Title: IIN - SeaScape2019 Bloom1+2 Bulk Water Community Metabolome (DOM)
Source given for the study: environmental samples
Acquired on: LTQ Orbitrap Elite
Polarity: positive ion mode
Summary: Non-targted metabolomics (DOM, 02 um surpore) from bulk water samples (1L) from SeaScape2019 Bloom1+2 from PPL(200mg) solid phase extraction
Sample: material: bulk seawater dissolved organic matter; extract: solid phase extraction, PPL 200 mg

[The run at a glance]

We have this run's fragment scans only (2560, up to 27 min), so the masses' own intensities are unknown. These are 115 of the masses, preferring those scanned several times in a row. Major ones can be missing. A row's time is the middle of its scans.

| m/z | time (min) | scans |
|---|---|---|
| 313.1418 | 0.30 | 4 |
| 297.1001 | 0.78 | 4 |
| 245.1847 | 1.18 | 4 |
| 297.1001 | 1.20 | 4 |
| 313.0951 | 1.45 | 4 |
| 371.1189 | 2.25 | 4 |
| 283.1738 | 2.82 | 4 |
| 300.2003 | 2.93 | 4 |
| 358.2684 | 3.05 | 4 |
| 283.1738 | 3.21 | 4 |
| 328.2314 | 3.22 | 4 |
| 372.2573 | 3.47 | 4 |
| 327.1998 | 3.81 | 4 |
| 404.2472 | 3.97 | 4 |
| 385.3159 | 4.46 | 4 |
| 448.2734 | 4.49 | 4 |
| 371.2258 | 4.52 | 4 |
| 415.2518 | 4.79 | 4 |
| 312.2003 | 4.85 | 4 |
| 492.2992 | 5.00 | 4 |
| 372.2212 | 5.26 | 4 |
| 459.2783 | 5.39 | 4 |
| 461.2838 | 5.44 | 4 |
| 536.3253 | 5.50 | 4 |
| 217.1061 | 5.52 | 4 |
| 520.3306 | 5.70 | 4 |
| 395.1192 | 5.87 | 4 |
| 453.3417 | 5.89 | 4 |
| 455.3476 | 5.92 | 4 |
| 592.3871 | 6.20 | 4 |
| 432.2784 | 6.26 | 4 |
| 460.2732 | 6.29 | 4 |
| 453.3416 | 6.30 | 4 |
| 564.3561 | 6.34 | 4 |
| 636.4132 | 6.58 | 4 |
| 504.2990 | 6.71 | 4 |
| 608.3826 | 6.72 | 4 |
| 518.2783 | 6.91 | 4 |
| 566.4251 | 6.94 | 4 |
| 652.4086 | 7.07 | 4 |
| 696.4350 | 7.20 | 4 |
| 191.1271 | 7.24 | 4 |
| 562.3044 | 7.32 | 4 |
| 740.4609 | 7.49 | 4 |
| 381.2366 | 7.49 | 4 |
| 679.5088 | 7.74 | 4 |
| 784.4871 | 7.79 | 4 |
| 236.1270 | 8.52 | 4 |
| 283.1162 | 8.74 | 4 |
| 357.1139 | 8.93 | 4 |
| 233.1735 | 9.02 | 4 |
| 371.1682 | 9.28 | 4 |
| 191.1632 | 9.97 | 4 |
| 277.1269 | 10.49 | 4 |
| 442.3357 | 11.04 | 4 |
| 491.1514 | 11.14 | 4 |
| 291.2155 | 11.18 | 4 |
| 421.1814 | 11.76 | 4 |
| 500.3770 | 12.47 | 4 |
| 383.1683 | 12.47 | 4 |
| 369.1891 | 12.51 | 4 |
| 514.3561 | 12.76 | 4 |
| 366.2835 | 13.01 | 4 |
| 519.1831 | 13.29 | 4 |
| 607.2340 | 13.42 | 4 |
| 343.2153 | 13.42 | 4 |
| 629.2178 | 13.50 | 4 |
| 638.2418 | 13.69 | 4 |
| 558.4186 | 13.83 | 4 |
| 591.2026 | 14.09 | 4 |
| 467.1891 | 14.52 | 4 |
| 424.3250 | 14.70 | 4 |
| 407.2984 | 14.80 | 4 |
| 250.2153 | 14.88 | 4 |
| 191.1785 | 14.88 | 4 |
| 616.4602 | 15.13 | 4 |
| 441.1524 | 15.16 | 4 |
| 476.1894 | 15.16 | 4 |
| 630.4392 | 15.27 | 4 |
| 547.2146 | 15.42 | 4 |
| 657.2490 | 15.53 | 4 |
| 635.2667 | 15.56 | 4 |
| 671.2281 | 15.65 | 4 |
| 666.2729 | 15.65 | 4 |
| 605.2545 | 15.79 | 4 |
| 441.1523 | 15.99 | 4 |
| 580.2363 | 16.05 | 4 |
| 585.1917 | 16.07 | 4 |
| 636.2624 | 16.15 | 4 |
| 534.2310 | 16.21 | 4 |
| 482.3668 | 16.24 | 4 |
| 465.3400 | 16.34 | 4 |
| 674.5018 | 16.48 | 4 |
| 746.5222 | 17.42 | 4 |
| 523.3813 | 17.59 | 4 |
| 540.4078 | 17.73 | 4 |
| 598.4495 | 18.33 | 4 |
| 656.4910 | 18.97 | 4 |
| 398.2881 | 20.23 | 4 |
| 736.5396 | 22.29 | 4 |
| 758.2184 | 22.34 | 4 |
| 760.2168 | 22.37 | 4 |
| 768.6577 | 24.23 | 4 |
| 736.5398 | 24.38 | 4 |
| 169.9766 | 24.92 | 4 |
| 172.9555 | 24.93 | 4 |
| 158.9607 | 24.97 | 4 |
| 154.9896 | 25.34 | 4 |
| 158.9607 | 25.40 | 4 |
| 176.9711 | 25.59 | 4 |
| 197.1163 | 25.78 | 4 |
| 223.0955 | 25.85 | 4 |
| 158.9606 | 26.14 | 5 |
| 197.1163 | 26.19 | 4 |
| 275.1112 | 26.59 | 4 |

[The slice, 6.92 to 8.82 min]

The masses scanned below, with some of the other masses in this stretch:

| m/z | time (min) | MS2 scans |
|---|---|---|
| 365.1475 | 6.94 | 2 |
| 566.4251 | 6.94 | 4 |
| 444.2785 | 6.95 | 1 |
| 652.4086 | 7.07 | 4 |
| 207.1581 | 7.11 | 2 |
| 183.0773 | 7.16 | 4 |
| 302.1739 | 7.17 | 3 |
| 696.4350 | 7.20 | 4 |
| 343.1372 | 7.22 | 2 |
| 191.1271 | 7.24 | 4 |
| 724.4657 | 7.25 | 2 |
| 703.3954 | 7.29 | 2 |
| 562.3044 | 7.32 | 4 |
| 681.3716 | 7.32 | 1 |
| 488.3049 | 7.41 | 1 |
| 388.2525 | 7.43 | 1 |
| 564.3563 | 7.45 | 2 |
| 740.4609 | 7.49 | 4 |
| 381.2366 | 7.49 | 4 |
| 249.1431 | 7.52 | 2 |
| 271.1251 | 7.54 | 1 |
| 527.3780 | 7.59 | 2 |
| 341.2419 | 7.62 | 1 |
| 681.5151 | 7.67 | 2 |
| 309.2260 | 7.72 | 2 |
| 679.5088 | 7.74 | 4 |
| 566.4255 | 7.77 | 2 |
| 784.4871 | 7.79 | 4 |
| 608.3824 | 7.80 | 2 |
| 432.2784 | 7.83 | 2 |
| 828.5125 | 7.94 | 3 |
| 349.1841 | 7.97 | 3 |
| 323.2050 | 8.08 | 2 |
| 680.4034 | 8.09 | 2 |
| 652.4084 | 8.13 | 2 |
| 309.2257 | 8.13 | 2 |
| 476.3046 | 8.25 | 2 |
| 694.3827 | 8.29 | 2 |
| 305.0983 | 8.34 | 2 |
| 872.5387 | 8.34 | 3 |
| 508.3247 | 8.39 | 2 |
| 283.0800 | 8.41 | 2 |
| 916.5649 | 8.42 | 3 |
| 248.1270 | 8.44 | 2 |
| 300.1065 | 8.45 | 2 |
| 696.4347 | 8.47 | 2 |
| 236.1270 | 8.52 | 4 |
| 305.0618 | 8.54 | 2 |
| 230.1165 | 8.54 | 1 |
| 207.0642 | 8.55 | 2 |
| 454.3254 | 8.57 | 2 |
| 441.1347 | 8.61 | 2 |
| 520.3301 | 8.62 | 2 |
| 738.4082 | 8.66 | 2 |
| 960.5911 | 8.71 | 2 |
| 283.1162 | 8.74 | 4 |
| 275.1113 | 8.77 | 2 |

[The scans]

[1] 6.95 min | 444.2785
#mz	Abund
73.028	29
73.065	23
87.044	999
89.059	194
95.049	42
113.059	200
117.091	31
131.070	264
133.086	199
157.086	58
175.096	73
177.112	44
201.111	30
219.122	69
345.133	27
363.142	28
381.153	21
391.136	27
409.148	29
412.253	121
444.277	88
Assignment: Ion C19H42NO10+, likely [M+NH4]+ of C19H38O10; structure open. Class: Organooxygen compounds.
Assigned peaks:
87.044: C4H7O2+
89.059: C4H9O2+
95.049: C6H7O+
113.059: C6H9O2+
131.070: C6H11O3+
133.086: C6H13O3+
157.086: C8H13O3+
175.096: C8H15O4+
177.112: C8H17O4+
219.122: C10H19O5+
412.253: C18H38NO9+ (loss of CH4O)
444.277: C19H42NO10+ precursor

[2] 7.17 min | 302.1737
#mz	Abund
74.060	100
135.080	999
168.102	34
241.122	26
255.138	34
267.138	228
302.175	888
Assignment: The ion is C18H24NO3+. Class: Benzene and substituted derivatives.
Assigned peaks:
74.060: C3H8NO+
135.080: C9H11O+
267.138: C18H19O2+ (loss of H2O + NH3)
302.175: C18H24NO3+ precursor

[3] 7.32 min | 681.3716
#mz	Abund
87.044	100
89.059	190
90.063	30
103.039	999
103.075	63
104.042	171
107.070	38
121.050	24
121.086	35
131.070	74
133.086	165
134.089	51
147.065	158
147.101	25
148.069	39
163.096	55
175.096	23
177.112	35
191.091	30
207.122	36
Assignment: Low-mass fragments fit 163.096 C7H15O4+, 147.065 C6H11O4+, 133.086 C6H13O3+, 131.070 C6H11O3+, 103.075 C5H11O2+, 103.039 C4H7O3+, 89.059 C4H9O2+, 87.044 C4H7O2+. Candidate ion formulas, none certain: C38H53N2O9+ 0.20.

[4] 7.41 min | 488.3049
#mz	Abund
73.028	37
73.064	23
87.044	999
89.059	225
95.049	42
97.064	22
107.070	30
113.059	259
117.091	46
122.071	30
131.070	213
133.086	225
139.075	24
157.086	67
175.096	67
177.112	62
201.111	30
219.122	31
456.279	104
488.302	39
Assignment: Ion C21H46NO11+, likely [M+NH4]+ of C21H42O11; structure open.
Candidates, with the chance of each:
OCCOCCOCCOCCOCCOCCOCCOCCOCCOCC1CO1 as [M+NH4]+ 0.11
COCCOCCOCCOCCOCCOCCOCCOCCOCCC(=O)OC as [M+NH4]+ 0.09
NCOCCOCCOCCOCCOCCOCCOCCOCCOCCOCCO as [M+H]+ 0.05
something else 0.75
Assigned peaks:
87.044: C4H7O2+
89.059: C4H9O2+
95.049: C6H7O+
113.059: C6H9O2+
117.091: C6H13O2+
131.070: C6H11O3+
133.086: C6H13O3+
157.086: C8H13O3+
175.096: C8H15O4+
177.112: C8H17O4+
456.279: C20H42NO10+ (loss of CH4O)
488.302: C21H46NO11+ precursor

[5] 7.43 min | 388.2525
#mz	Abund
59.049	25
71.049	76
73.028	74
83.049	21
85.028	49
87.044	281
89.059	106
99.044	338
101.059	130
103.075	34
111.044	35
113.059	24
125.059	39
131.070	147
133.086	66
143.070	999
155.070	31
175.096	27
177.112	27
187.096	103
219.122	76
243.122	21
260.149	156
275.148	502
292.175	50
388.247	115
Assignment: Tentative composition C16H38NO9+.
Assigned peaks:
71.049: C4H7O+
73.028: C3H5O2+
85.028: C4H5O2+
87.044: C4H7O2+
89.059: C4H9O2+
99.044: C5H7O2+
101.059: C5H9O2+
131.070: C6H11O3+
133.086: C6H13O3+
143.070: C7H11O3+
187.096: C9H15O4+
275.148: C13H23O6+
292.175: C13H26NO6+

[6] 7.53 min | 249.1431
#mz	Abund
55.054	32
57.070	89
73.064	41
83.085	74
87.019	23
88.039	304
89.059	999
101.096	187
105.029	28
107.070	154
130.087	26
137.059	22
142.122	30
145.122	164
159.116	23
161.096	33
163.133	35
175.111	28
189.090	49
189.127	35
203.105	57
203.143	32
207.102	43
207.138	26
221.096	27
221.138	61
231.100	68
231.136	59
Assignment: Ion C10H21N2O5+, likely [M+H]+ of C10H20N2O5; structure open.
Assigned peaks:
57.070: C4H9+
73.064: C4H9O+
83.085: C6H11+
88.039: C3H6NO2+
89.059: C4H9O2+
101.096: C6H13O+
107.070: C4H11O3+
145.122: C8H17O2+

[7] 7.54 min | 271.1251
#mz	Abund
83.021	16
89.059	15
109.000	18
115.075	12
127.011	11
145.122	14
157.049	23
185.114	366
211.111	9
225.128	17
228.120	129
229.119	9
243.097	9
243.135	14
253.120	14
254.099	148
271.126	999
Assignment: Appears at about the same time as scan 6, and the two masses fit one molecule, C10H20N2O5, as [M+H]+ there and [M+Na]+ here. The ion is then C10H20N2NaO5+.
Candidates for C10H20N2O5 [M+Na]+, with the chance of each:
CCCCOCCOCCOC(=O)NC(N)=O (in silico) 0.19
something else 0.81
Assigned peaks:
109.000: C2H2N2NaO2+
157.049: C7H9O4+
185.114: C8H18NaO3+ (loss of C2H2N2O2)
228.120: C9H19NNaO4+ (loss of HNCO)
254.099: C10H17NNaO5+ (loss of NH3)
271.126: C10H20N2NaO5+ precursor

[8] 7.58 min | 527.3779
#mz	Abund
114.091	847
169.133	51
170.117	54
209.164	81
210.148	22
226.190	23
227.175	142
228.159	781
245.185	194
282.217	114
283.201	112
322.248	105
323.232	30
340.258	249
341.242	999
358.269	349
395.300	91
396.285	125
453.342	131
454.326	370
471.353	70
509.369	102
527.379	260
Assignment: Ion C27H51N4O6+, likely [M+H]+ of C27H50N4O6; structure open. Class: Fatty Acyls.
Candidates for C27H50N4O6 [M+H]+, with the chance of each:
CCC(=O)NCCCCCC(=O)NCCCCCC(=O)NCCCCCC(=O)NCCCCCC(=O)O (in silico) 0.22
something else 0.78
Assigned peaks:
114.091: C6H12NO+
169.133: C9H17N2O+
170.117: C9H16NO2+
209.164: C12H21N2O+
227.175: C12H23N2O2+
228.159: C12H22NO3+
245.185: C12H25N2O3+
282.217: C15H28N3O2+
283.201: C15H27N2O3+
322.248: C18H32N3O2+
340.258: C18H34N3O3+
341.242: C18H33N2O4+
358.269: C18H36N3O4+
395.300: C21H39N4O3+
396.285: C21H38N3O4+
453.342: C24H45N4O4+ (loss of C3H6O2)
454.326: C24H44N3O5+ (loss of C3H7NO)
471.353: C24H47N4O5+ (loss of C3H4O)
509.369: C27H49N4O5+ (loss of H2O)
527.379: C27H51N4O6+ precursor

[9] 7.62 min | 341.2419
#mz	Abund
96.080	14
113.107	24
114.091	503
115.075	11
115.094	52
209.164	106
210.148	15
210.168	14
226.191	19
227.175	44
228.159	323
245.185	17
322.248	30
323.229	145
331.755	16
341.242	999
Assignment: The ion is C18H33N2O4+.
Assigned peaks:
113.107: C6H13N2+
114.091: C6H12NO+
209.164: C12H21N2O+
227.175: C12H23N2O2+
228.159: C12H22NO3+
341.242: C18H33N2O4+ precursor

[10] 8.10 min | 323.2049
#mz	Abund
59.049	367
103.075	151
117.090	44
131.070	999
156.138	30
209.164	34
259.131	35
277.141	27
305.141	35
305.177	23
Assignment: Ion C15H31O7+, likely [M+H]+ of C15H30O7; structure open. Class: Organooxygen compounds.
Candidates for C15H30O7 [M+H]+, with the chance of each:
CC(O)COC(C)COC(C)COC(C)COC(C)C(=O)O (in silico) 0.16
CC(O)COC(C)COC(C)COC(C)COCCC(=O)O 0.03
something else 0.81
Assigned peaks:
59.049: C3H7O+
103.075: C5H11O2+
117.090: C6H13O2+
131.070: C6H11O3+

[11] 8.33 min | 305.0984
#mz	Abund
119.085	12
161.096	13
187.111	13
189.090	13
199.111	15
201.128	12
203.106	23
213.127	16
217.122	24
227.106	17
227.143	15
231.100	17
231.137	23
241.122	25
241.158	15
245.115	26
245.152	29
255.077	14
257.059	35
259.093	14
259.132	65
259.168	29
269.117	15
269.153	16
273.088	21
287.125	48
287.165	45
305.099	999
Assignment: Probably not a sample metabolite as such: calcium adduct ion, CaC11H20N3O3Na+.

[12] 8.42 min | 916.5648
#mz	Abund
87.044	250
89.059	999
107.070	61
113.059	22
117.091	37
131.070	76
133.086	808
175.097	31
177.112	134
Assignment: Likely OCCOCCOCCOCCOCCOCCOCCOCCOCCOCCOCCOCCOCCOCCOCCOCCOCCOCCOCCOCCO (C40H82O21, [M+NH4]+). Class: Organooxygen compounds.
Candidates for C40H82O21 [M+NH4]+, with the chance of each:
OCCOCCOCCOCCOCCOCCOCCOCCOCCOCCOCCOCCOCCOCCOCCOCCOCCOCCOCCOCCO 0.77
something else 0.23
Assigned peaks:
87.044: C4H7O2+
89.059: C4H9O2+ from *CCOCCO
107.070: C4H11O3+ from *OCCOCCO
131.070: C6H11O3+
133.086: C6H13O3+ from *CCOCCOCCO
177.112: C8H17O4+ from *CCOCCOCCOCCO

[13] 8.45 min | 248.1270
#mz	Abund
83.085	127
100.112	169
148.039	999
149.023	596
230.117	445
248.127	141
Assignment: Likely 2-(cyclohexylcarbamoyl)benzoic acid, O=C(O)c1ccccc1C(=O)NC1CCCCC1 (C14H17NO3, [M+H]+). Class: Benzene and substituted derivatives.
Candidates for C14H17NO3 [M+H]+, with the chance of each:
2-(cyclohexylcarbamoyl)benzoic acid, O=C(O)c1ccccc1C(=O)NC1CCCCC1 0.76
something else 0.24
Assigned peaks:
83.085: C6H11+ from *C1CCCCC1
100.112: C6H14N+ from *NC1CCCCC1
148.039: C8H6NO2+
149.023: C8H5O3+ from *C(=O)c1ccccc1C(=O)O
230.117: C14H16NO2+ (loss of H2O)
248.127: C14H18NO3+ precursor

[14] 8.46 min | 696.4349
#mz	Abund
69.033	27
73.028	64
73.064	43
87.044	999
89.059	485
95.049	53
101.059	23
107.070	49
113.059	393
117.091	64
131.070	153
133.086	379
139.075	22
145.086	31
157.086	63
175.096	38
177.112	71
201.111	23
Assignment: Tentatively HO-PEG15-OH, OCCOCCOCCOCCOCCOCCOCCOCCOCCOCCOCCOCCOCCOCCOCCO (C30H62O16, [M+NH4]+).
Candidates for C30H62O16 [M+NH4]+, with the chance of each:
HO-PEG15-OH, OCCOCCOCCOCCOCCOCCOCCOCCOCCOCCOCCOCCOCCOCCOCCO 0.54
COC(COCCOCCOCCOCCOCCOCCOCCOCCOCCOCCOCCOCCOCCO)OC (in silico) 0.03
something else 0.43
Assigned peaks:
73.028: C3H5O2+
73.064: C4H9O+
87.044: C4H7O2+
89.059: C4H9O2+
95.049: C6H7O+
107.070: C4H11O3+
113.059: C6H9O2+
117.091: C6H13O2+
131.070: C6H11O3+
133.086: C6H13O3+
157.086: C8H13O3+
177.112: C8H17O4+

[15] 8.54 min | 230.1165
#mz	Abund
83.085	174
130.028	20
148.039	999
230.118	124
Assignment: The ion is C14H16NO2+.
Candidates, with the chance of each:
2-cyclohexylisoindole-1,3-dione, O=C1c2ccccc2C(=O)N1C1CCCCC1 as [M+H]+ 0.46
2-(cyclohexylcarbamoyl)benzoic acid, O=C(O)c1ccccc1C(=O)NC1CCCCC1 as [M+H-H2O]+ 0.03
something else 0.51
Assigned peaks:
83.085: C6H11+
148.039: C8H6NO2+ (loss of C6H10)
230.118: C14H16NO2+ precursor

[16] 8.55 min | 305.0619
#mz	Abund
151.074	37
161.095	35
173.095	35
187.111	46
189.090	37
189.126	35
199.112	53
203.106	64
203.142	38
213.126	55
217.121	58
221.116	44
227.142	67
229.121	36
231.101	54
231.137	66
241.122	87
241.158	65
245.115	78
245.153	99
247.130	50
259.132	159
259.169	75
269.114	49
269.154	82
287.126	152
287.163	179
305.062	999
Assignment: The ion is C13H14NaO7+. Another ion of the same compound would help confirm this.

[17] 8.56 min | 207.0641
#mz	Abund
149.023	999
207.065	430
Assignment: The ion is C11H11O4+. A better scan would help confirm this.
Assigned peaks:
149.023: C8H5O3+ (loss of C3H6O)
207.065: C11H11O4+ precursor

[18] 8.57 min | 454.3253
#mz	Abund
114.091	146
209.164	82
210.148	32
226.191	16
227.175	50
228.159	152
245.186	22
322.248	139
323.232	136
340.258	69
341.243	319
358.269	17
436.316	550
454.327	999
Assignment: Ion C24H44N3O5+, likely [M+H]+ of C24H43N3O5; structure open.
Candidates for C24H43N3O5 [M+H]+, with the chance of each:
O=C1CCCCCNC(=O)CCCCCOC(=O)CCCCCNC(=O)CCCCCN1 (in silico) 0.19
something else 0.81
Assigned peaks:
114.091: C6H12NO+
209.164: C12H21N2O+
210.148: C12H20NO2+
227.175: C12H23N2O2+
228.159: C12H22NO3+
322.248: C18H32N3O2+
323.232: C18H31N2O3+
340.258: C18H34N3O3+
341.243: C18H33N2O4+
436.316: C24H42N3O4+ (loss of H2O)
454.327: C24H44N3O5+ precursor

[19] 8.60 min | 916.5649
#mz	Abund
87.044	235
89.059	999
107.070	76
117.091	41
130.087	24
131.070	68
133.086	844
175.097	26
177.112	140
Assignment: Likely OCCOCCOCCOCCOCCOCCOCCOCCOCCOCCOCCOCCOCCOCCOCCOCCOCCOCCOCCOCCO (C40H82O21, [M+NH4]+). Class: Organooxygen compounds.
Candidates for C40H82O21 [M+NH4]+, with the chance of each:
OCCOCCOCCOCCOCCOCCOCCOCCOCCOCCOCCOCCOCCOCCOCCOCCOCCOCCOCCOCCO 0.77
something else 0.23
Assigned peaks:
87.044: C4H7O2+
89.059: C4H9O2+ from *CCOCCO
107.070: C4H11O3+ from *OCCOCCO
117.091: C6H13O2+
131.070: C6H11O3+
133.086: C6H13O3+ from *CCOCCOCCO
177.112: C8H17O4+ from *CCOCCOCCOCCO

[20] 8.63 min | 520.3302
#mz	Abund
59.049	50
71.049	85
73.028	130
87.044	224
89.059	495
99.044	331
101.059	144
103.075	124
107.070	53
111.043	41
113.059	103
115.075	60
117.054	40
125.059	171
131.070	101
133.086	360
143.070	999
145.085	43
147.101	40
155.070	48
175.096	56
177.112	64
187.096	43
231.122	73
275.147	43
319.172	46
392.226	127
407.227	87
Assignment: Ion C22H50NO12+, likely [M+NH4]+ of C22H46O12; structure open.
Candidates for C22H46O12 [M+NH4]+, with the chance of each:
undecaethylene glycol, OCCOCCOCCOCCOCCOCCOCCOCCOCCOCCOCCO 0.10
something else 0.90
Assigned peaks:
59.049: C3H7O+
71.049: C4H7O+
73.028: C3H5O2+
87.044: C4H7O2+
89.059: C4H9O2+
99.044: C5H7O2+
101.059: C5H9O2+
103.075: C5H11O2+
107.070: C4H11O3+
111.043: C6H7O2+
113.059: C6H9O2+
115.075: C6H11O2+
117.054: C5H9O3+
125.059: C7H9O2+
131.070: C6H11O3+
133.086: C6H13O3+
143.070: C7H11O3+
145.085: C7H13O3+
147.101: C7H15O3+
155.070: C8H11O3+
175.096: C8H15O4+
177.112: C8H17O4+
187.096: C9H15O4+
231.122: C11H19O5+
275.147: C13H23O6+
407.227: C19H35O9+

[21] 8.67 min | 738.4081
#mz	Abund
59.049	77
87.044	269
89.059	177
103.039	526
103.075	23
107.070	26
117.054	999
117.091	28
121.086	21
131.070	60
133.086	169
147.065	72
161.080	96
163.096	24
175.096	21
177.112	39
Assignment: Tentatively COC(=O)COCCOCCOCCOCCOCCOCCOCCOCCOCCOCCOCCOCCOCCOCC(=O)O (C31H60O18, [M+NH4]+). Class: Carboxylic acids and derivatives.
Candidates for C31H60O18 [M+NH4]+, with the chance of each:
COC(=O)COCCOCCOCCOCCOCCOCCOCCOCCOCCOCCOCCOCCOCCOCC(=O)O 0.54
something else 0.46
Assigned peaks:
59.049: C3H7O+
87.044: C4H7O2+
89.059: C4H9O2+
103.039: C4H7O3+
117.054: C5H9O3+
131.070: C6H11O3+
133.086: C6H13O3+
147.065: C6H11O4+
161.080: C7H13O4+

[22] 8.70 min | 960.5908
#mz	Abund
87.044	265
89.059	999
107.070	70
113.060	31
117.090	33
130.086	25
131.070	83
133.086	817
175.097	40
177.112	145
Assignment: Likely OCCOCCOCCOCCOCCOCCOCCOCCOCCOCCOCCOCCOCCOCCOCCOCCOCCOCCOCCOCCOCCO (C42H86O22, [M+NH4]+). Class: Organooxygen compounds.
Candidates for C42H86O22 [M+NH4]+, with the chance of each:
OCCOCCOCCOCCOCCOCCOCCOCCOCCOCCOCCOCCOCCOCCOCCOCCOCCOCCOCCOCCOCCO 0.77
something else 0.23
Assigned peaks:
87.044: C4H7O2+
89.059: C4H9O2+ from *CCOCCO
107.070: C4H11O3+ from *OCCOCCO
131.070: C6H11O3+
133.086: C6H13O3+ from *CCOCCOCCO
175.097: C8H15O4+
177.112: C8H17O4+ from *CCOCCOCCOCCO

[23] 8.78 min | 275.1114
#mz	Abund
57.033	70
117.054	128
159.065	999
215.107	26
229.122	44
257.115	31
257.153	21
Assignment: Tentative composition C12H19O7+.
Candidates for C12H18O7 [M+H]+, with the chance of each:
2,3-diacetyloxypropyl 4-oxopentanoate, CC(=O)CCC(=O)OCC(COC(C)=O)OC(C)=O 0.09
CC(=O)CCC(=O)OC(COC(C)=O)COC(C)=O (in silico) 0.08
something else 0.83
Assigned peaks:
57.033: C3H5O+
117.054: C5H9O3+
159.065: C7H11O4+

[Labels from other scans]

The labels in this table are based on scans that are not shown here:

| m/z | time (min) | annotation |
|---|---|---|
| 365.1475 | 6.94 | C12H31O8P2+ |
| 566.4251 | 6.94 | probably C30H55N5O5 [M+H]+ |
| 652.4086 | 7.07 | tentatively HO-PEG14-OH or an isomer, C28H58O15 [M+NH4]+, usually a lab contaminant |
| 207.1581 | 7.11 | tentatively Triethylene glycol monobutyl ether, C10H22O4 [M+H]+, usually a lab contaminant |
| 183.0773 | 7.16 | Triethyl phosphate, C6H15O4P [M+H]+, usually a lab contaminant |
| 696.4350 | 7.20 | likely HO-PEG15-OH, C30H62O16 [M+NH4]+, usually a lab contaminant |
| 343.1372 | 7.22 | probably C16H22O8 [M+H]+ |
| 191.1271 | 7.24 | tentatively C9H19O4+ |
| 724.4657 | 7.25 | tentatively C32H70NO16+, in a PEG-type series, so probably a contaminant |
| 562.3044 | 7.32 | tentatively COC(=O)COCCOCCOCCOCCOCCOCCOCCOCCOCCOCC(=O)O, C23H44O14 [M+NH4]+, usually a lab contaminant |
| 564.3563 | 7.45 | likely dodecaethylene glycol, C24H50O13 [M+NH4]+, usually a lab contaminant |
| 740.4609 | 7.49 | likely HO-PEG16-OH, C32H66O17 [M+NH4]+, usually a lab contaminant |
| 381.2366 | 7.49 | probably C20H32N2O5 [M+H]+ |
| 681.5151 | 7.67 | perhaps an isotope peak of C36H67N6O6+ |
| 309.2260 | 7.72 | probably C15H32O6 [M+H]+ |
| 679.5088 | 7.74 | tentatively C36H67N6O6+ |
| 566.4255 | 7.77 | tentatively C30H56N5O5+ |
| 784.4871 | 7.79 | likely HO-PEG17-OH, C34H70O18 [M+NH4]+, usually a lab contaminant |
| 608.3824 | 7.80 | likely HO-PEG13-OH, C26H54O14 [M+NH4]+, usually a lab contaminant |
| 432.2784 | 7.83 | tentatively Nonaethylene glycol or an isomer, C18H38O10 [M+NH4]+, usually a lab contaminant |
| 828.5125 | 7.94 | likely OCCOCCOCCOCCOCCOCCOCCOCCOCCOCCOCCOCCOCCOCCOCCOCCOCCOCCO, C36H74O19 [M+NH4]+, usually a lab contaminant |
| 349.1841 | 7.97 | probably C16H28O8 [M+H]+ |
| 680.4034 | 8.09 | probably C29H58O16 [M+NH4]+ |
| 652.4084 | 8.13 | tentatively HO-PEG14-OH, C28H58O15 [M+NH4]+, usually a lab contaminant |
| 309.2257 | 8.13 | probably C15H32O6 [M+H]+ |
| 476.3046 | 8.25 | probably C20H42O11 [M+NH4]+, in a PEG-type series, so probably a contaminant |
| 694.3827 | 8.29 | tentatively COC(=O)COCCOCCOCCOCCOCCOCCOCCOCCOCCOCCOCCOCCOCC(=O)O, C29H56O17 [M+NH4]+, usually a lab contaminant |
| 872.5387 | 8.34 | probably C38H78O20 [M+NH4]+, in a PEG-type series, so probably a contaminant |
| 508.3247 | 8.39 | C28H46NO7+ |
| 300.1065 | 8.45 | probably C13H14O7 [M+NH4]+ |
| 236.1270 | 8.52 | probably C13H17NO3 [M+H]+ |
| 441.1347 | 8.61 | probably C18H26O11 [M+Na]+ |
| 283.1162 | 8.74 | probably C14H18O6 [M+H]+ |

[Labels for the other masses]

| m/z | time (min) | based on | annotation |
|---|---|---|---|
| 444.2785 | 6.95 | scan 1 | probably C19H38O10 [M+NH4]+ |
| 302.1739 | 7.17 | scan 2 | C18H24NO3+ |
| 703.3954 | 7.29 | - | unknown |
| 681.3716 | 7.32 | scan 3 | unknown |
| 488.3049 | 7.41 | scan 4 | probably C21H42O11 [M+NH4]+ |
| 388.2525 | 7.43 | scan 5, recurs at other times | tentatively C16H38NO9+ (perhaps background, or a peak's tail) |
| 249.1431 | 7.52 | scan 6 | probably C10H20N2O5 [M+H]+ |
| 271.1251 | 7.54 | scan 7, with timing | probably [M+Na]+ of the molecule that gives 249.1431 (C10H20N2O5) |
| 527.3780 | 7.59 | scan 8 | probably C27H50N4O6 [M+H]+ |
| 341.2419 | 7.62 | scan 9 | C18H33N2O4+ |
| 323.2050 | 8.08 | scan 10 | probably C15H30O7 [M+H]+ |
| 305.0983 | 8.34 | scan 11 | probably a calcium adduct ion |
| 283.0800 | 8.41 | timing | probably [M+H]+ of the molecule that gives 300.1065 (C13H14O7) |
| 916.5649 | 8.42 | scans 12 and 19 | likely OCCOCCOCCOCCOCCOCCOCCOCCOCCOCCOCCOCCOCCOCCOCCOCCOCCOCCOCCOCCO, C40H82O21 [M+NH4]+, usually a lab contaminant |
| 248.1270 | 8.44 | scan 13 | likely 2-(cyclohexylcarbamoyl)benzoic acid, C14H17NO3 [M+H]+ |
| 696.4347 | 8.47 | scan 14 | tentatively HO-PEG15-OH, C30H62O16 [M+NH4]+, usually a lab contaminant |
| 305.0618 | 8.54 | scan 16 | probably C13H14NaO7+ |
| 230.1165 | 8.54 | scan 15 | C14H16NO2+ |
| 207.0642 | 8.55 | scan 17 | probably C11H11O4+ |
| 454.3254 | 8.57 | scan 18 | probably C24H43N3O5 [M+H]+ |
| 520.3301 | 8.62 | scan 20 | probably C22H46O12 [M+NH4]+, in a PEG-type series, so probably a contaminant |
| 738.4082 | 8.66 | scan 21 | tentatively COC(=O)COCCOCCOCCOCCOCCOCCOCCOCCOCCOCCOCCOCCOCCOCC(=O)O, C31H60O18 [M+NH4]+, usually a lab contaminant |
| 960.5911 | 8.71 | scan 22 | likely OCCOCCOCCOCCOCCOCCOCCOCCOCCOCCOCCOCCOCCOCCOCCOCCOCCOCCOCCOCCOCCO, C42H86O22 [M+NH4]+, usually a lab contaminant |
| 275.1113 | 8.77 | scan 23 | tentatively C12H19O7+ |

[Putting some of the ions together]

- At 7.52 min, 2 masses probably come from one molecule, C10H20N2O5: 249.1431 [M+H]+ and 271.1251 [M+Na]+.
- At 8.45 min, 2 masses probably come from one molecule, C13H14O7: 300.1065 [M+NH4]+ and 283.0800 [M+H]+.